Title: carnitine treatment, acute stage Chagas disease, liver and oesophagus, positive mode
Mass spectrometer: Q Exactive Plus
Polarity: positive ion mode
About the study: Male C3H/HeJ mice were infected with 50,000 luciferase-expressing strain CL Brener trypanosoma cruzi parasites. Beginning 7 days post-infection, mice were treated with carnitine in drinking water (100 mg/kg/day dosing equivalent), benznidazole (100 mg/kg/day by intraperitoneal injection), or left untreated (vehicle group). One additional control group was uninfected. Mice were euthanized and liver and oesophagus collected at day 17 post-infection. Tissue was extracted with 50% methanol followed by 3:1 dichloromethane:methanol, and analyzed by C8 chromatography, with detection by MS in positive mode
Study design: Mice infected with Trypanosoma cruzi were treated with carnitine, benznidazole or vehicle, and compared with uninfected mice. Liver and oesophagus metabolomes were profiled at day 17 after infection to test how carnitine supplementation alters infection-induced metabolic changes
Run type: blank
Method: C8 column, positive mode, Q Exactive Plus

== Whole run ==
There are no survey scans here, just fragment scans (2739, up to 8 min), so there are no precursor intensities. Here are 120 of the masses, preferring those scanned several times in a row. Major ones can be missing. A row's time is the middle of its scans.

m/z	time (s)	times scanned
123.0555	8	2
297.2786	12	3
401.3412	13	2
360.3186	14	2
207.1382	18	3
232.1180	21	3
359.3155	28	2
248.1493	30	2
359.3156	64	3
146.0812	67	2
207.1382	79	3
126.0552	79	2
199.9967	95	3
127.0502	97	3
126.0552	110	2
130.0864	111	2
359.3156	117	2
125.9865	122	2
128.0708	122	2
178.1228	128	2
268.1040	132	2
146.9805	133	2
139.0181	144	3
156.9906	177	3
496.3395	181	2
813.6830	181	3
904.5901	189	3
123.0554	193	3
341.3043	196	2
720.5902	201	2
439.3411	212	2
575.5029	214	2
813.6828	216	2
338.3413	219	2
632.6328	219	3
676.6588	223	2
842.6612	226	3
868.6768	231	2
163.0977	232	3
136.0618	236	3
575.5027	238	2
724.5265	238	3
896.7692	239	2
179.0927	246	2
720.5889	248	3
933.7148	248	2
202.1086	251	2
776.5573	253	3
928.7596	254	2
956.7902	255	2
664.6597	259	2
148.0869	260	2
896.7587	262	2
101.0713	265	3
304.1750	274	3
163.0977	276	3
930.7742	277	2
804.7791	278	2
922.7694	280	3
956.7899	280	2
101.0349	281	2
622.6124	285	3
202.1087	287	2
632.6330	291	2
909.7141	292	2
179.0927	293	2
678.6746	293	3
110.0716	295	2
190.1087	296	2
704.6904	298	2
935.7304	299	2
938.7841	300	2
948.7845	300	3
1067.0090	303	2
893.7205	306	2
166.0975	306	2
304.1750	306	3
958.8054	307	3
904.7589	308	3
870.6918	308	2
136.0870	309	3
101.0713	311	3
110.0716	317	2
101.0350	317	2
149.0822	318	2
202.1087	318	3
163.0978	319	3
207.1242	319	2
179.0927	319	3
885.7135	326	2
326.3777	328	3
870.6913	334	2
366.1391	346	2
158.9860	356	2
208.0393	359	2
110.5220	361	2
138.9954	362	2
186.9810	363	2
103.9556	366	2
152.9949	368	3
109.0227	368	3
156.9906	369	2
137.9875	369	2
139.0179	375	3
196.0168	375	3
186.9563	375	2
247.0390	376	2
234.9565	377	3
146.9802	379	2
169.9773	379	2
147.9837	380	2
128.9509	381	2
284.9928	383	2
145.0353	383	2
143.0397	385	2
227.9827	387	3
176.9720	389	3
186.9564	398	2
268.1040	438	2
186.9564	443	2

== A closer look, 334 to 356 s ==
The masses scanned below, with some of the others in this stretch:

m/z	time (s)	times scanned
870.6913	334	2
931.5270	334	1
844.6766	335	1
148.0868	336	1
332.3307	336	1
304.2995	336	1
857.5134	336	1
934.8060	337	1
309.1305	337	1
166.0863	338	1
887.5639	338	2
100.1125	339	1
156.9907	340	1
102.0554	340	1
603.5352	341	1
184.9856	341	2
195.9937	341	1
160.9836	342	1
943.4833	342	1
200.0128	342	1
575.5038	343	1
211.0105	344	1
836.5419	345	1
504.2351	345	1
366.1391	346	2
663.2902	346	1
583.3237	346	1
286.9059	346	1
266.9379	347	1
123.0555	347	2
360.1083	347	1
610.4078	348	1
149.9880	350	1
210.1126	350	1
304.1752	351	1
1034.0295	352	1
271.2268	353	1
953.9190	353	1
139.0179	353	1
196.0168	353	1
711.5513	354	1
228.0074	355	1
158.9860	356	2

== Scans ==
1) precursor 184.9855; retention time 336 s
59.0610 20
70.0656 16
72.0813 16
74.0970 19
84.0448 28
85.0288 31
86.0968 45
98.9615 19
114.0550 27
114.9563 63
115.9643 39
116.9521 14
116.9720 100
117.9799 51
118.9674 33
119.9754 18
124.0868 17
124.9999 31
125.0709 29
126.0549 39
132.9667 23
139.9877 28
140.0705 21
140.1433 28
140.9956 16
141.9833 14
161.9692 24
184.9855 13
Likely inorganic or metal-containing ion. A better scan would help confirm this. Estimated probability 0.78.

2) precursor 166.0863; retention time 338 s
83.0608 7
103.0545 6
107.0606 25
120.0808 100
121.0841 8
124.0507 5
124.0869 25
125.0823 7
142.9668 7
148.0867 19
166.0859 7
Fragment formulas: 120.0808 C8H10N+, 103.0545 C8H7+. Likely Phenylalanine, NC(Cc1ccccc1)C(=O)O (C9H11NO2, [M+H]+). Estimated probability 0.87. Class: Carboxylic acids and derivatives.
Candidates for C9H11NO2 [M+H]+, with the chance of each: 0.87 Phenylalanine, NC(Cc1ccccc1)C(=O)O; 0.13 something else

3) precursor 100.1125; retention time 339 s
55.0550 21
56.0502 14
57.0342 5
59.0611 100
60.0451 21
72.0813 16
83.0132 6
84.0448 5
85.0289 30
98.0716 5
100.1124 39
Composition C6H14N+; not identified further. Possibly formed in the source. Much of the strong signal is not assigned to this ion.

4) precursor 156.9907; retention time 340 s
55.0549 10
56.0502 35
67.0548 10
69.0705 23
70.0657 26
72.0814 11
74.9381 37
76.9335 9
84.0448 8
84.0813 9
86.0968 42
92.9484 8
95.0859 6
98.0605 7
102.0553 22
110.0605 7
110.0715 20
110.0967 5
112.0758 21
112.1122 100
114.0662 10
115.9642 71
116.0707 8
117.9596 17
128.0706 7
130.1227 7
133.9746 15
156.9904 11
Likely inorganic or metal-containing ion. A better scan would help confirm this. Estimated probability 0.78.

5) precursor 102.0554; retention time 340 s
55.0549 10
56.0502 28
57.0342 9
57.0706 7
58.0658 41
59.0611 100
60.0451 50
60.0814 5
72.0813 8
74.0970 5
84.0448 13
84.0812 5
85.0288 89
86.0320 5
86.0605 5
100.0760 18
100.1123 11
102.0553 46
Assigned product ions: 85.0288 C4H5O2+, 60.0451 C2H6NO+, 58.0658 C3H8N+, 56.0502 C3H6N+. Composition C4H8NO2+; not identified further. Estimated probability 1.00.

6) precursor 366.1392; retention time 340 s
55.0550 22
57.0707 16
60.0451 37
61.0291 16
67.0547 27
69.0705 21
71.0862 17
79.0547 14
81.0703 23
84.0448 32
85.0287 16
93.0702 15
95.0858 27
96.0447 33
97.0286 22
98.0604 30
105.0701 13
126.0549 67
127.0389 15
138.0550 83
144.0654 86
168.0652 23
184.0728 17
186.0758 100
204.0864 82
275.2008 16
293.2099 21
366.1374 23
Fragments: 186.0758 C8H12NO4+, 144.0654 C6H10NO3+, 138.0550 C7H8NO2+. Ion C14H24NO10+, likely [M+H-H2O]+ of C14H25NO11; structure open. Estimated probability 0.96. Class: Organooxygen compounds.
Candidates, with the chance of each: 0.17 Glycan Lacto-N-biose, CC(=O)NC1C(O)OC(CO)C(O)C1OC1OC(CO)C(O)C(O)C1O as [M+H-H2O]+; 0.08 Gal.beta.1-4GlcNAc, CC(=O)NC1C(O)OC(CO)C(OC2OC(CO)C(O)C(O)C2O)C1O as [M+H-H2O]+; 0.04 GlcNAcbeta1-3Galbeta, CC(=O)NC1C(OC2C(O)C(O)OC(CO)C2O)OC(CO)C(O)C1O as [M+H-H2O]+; 0.04 CC(=O)NC1C2OCC(O2)C(OC2OC(CO)C(O)C(O)C2O)C1O as [M+H]+; 0.67 something else

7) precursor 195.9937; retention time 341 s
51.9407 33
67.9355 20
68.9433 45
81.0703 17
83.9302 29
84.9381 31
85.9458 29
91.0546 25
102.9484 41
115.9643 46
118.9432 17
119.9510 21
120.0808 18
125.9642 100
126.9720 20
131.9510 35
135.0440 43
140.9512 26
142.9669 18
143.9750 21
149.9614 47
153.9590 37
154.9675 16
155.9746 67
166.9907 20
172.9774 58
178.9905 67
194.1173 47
Likely inorganic or metal-containing ion. Estimated probability 0.80.

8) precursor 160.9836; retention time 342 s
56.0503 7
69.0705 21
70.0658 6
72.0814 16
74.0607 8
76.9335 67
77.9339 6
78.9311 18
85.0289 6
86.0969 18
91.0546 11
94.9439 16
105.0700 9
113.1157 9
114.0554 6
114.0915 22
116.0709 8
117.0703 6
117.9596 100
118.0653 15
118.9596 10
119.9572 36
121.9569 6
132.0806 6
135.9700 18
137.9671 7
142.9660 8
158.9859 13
Unknown.

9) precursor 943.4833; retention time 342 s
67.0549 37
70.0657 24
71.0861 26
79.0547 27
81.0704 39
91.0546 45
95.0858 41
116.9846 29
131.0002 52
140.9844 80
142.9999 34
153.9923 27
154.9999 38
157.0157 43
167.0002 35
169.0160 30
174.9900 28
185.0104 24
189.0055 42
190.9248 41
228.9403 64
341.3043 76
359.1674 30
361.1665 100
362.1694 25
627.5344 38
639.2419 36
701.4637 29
By mass alone: 95.0858 C7H11+, 91.0546 C7H7+, 81.0704 C6H9+, 79.0547 C6H7+, 67.0549 C5H7+. Commonly read as 91.0546 (benzyl or tropylium), though other structures fit.

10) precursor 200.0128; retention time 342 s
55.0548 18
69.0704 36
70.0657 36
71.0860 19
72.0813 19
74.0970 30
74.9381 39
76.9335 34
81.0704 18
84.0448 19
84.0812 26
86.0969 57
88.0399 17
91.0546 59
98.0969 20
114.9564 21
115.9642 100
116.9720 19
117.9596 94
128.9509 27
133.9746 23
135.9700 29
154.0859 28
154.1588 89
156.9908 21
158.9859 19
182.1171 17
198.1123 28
Likely inorganic or metal-containing ion. A better scan would help confirm this. Estimated probability 0.78.

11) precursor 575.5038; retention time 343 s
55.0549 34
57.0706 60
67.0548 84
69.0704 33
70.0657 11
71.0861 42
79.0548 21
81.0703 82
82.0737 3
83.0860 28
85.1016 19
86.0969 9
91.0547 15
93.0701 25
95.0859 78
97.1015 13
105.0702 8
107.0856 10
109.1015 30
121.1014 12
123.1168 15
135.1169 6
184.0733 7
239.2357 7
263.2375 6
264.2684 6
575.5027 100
By mass alone: 95.0859 C7H11+, 81.0703 C6H9+, 71.0861 C5H11+, 67.0548 C5H7+, 57.0706 C4H9+.

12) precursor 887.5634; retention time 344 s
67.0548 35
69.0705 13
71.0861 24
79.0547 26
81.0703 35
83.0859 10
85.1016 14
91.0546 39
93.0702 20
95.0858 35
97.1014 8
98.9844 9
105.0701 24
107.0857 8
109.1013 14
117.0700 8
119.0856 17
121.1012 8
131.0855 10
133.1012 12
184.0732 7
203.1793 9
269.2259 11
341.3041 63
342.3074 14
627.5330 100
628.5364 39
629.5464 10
Assigned product ions: 91.0546 C7H7+, 81.0703 C6H9+. Tentative composition C47H84O13P+. Estimated probability 0.56.

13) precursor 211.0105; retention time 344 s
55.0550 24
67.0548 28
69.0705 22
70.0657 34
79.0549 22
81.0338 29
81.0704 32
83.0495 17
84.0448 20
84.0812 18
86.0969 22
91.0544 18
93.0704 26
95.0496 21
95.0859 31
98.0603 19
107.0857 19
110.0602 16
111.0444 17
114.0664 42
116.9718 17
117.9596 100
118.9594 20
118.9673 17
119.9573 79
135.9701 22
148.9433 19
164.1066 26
Not annotated.

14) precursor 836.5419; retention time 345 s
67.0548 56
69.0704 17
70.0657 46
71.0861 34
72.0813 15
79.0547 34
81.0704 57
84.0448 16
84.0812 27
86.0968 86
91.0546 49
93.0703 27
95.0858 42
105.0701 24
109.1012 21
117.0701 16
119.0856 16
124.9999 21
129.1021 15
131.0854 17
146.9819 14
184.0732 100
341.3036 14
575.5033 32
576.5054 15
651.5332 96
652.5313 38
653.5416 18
Ion C46H79NO10P+, likely [M+H]+ of C46H78NO10P; structure open. Estimated probability 0.88. Class: Glycerophospholipids. A better scan would help confirm this.

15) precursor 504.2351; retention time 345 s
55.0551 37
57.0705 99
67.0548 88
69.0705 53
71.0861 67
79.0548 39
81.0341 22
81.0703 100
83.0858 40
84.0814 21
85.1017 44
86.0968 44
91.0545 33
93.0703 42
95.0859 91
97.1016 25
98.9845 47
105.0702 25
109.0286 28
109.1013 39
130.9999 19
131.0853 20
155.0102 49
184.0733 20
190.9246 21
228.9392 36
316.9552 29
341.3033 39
Candidate ion formulas, none certain: C23H39NO9P+ 0.32. By mass alone: 95.0859 C7H11+, 81.0703 C6H9+, 71.0861 C5H11+, 67.0548 C5H7+, 57.0705 C4H9+.

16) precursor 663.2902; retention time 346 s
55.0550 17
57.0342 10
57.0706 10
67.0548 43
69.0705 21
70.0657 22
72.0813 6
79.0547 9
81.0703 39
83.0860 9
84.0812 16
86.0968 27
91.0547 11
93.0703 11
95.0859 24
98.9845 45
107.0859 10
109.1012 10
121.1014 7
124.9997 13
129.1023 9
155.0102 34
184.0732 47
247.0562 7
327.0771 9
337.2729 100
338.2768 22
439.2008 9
By mass alone: 95.0859 C7H11+, 86.0968 C5H12N+, 81.0703 C6H9+, 70.0657 C4H8N+, 67.0548 C5H7+. Commonly read as 70.0657 (proline immonium), though other structures fit.

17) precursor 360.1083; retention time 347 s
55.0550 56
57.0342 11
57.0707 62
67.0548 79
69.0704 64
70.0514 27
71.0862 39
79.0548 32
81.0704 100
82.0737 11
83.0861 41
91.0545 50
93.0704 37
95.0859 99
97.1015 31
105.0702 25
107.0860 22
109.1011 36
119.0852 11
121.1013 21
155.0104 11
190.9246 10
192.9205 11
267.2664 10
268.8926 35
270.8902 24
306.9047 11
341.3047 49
Candidate ion formulas, none certain: C18H18NO7+ 0.48. By mass alone: 95.0859 C7H11+, 81.0704 C6H9+, 69.0704 C5H9+, 67.0548 C5H7+, 55.0550 C4H7+.

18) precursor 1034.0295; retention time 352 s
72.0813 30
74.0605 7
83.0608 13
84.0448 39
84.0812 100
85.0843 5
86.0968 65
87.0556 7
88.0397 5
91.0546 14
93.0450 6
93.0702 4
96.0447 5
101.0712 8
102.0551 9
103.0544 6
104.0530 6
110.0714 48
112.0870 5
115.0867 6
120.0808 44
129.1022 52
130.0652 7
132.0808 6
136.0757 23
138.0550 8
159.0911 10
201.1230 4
By mass alone: 129.1022 C6H13N2O+, 120.0808 C8H10N+, 110.0714 C5H8N3+, 86.0968 C5H12N+, 84.0812 C5H10N+. Commonly read as 120.0808 (phenylalanine immonium), 110.0714 (histidine immonium), 86.0968 (leucine or isoleucine immonium), though other structures fit.

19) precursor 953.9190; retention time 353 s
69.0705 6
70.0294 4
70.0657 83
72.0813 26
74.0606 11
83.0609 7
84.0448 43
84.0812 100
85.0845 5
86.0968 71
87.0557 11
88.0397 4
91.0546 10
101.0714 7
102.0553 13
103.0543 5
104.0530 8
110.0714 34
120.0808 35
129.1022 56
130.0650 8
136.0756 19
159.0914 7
By mass alone: 129.1022 C6H13N2O+, 86.0968 C5H12N+, 84.0812 C5H10N+, 84.0448 C4H6NO+, 70.0657 C4H8N+. Commonly read as 86.0968 (leucine or isoleucine immonium), 84.0812 (lysine or pipecolate immonium), 84.0448 (glutamate or glutamine fragment), though other structures fit.

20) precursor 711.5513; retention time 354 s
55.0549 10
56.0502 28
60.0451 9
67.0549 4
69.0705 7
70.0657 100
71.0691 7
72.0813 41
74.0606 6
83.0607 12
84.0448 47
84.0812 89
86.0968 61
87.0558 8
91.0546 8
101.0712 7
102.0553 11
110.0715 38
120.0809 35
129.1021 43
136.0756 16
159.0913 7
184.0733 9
Candidate ion formulas, none certain: C40H75N2O8+ 0.53. Under C40H75N2O8+: fragment formulas: 84.0812 C5H10N+, 70.0657 C4H8N+.

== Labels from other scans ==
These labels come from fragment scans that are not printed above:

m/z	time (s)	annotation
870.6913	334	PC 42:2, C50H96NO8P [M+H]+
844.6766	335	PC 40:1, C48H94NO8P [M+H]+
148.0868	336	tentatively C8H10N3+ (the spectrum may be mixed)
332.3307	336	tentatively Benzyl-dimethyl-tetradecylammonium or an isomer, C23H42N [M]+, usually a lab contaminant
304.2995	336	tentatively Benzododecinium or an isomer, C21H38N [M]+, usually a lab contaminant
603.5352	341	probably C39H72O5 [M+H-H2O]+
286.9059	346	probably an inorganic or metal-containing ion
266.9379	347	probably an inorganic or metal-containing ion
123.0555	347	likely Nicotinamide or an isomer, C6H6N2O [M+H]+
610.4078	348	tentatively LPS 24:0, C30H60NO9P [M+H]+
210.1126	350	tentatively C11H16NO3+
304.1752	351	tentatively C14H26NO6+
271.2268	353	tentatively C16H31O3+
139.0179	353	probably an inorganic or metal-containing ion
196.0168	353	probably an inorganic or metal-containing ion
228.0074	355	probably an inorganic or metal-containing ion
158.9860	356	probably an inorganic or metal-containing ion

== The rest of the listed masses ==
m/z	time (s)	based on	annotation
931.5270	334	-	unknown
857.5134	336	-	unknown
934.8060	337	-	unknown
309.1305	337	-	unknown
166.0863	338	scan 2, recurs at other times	likely Phenylalanine, C9H11NO2 [M+H]+ (perhaps background, or a peak's tail)
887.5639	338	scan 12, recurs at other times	tentatively C47H84O13P+ (perhaps background, or a peak's tail)
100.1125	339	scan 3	probably C6H14N+ (the spectrum may be mixed)
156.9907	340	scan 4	probably an inorganic or metal-containing ion
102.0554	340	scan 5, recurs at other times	C4H8NO2+ (perhaps background, or a peak's tail)
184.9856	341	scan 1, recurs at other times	probably an inorganic or metal-containing ion (perhaps background, or a peak's tail)
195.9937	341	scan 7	probably an inorganic or metal-containing ion
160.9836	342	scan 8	unknown
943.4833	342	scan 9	unknown
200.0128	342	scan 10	probably an inorganic or metal-containing ion
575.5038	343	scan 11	unknown
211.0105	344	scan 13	unknown
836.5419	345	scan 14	probably C46H78NO10P [M+H]+
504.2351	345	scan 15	unknown
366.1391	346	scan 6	probably C14H25NO11 [M+H-H2O]+
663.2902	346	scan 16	unknown
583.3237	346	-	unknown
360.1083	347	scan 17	unknown
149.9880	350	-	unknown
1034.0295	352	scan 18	unknown
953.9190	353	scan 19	unknown
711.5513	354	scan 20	unknown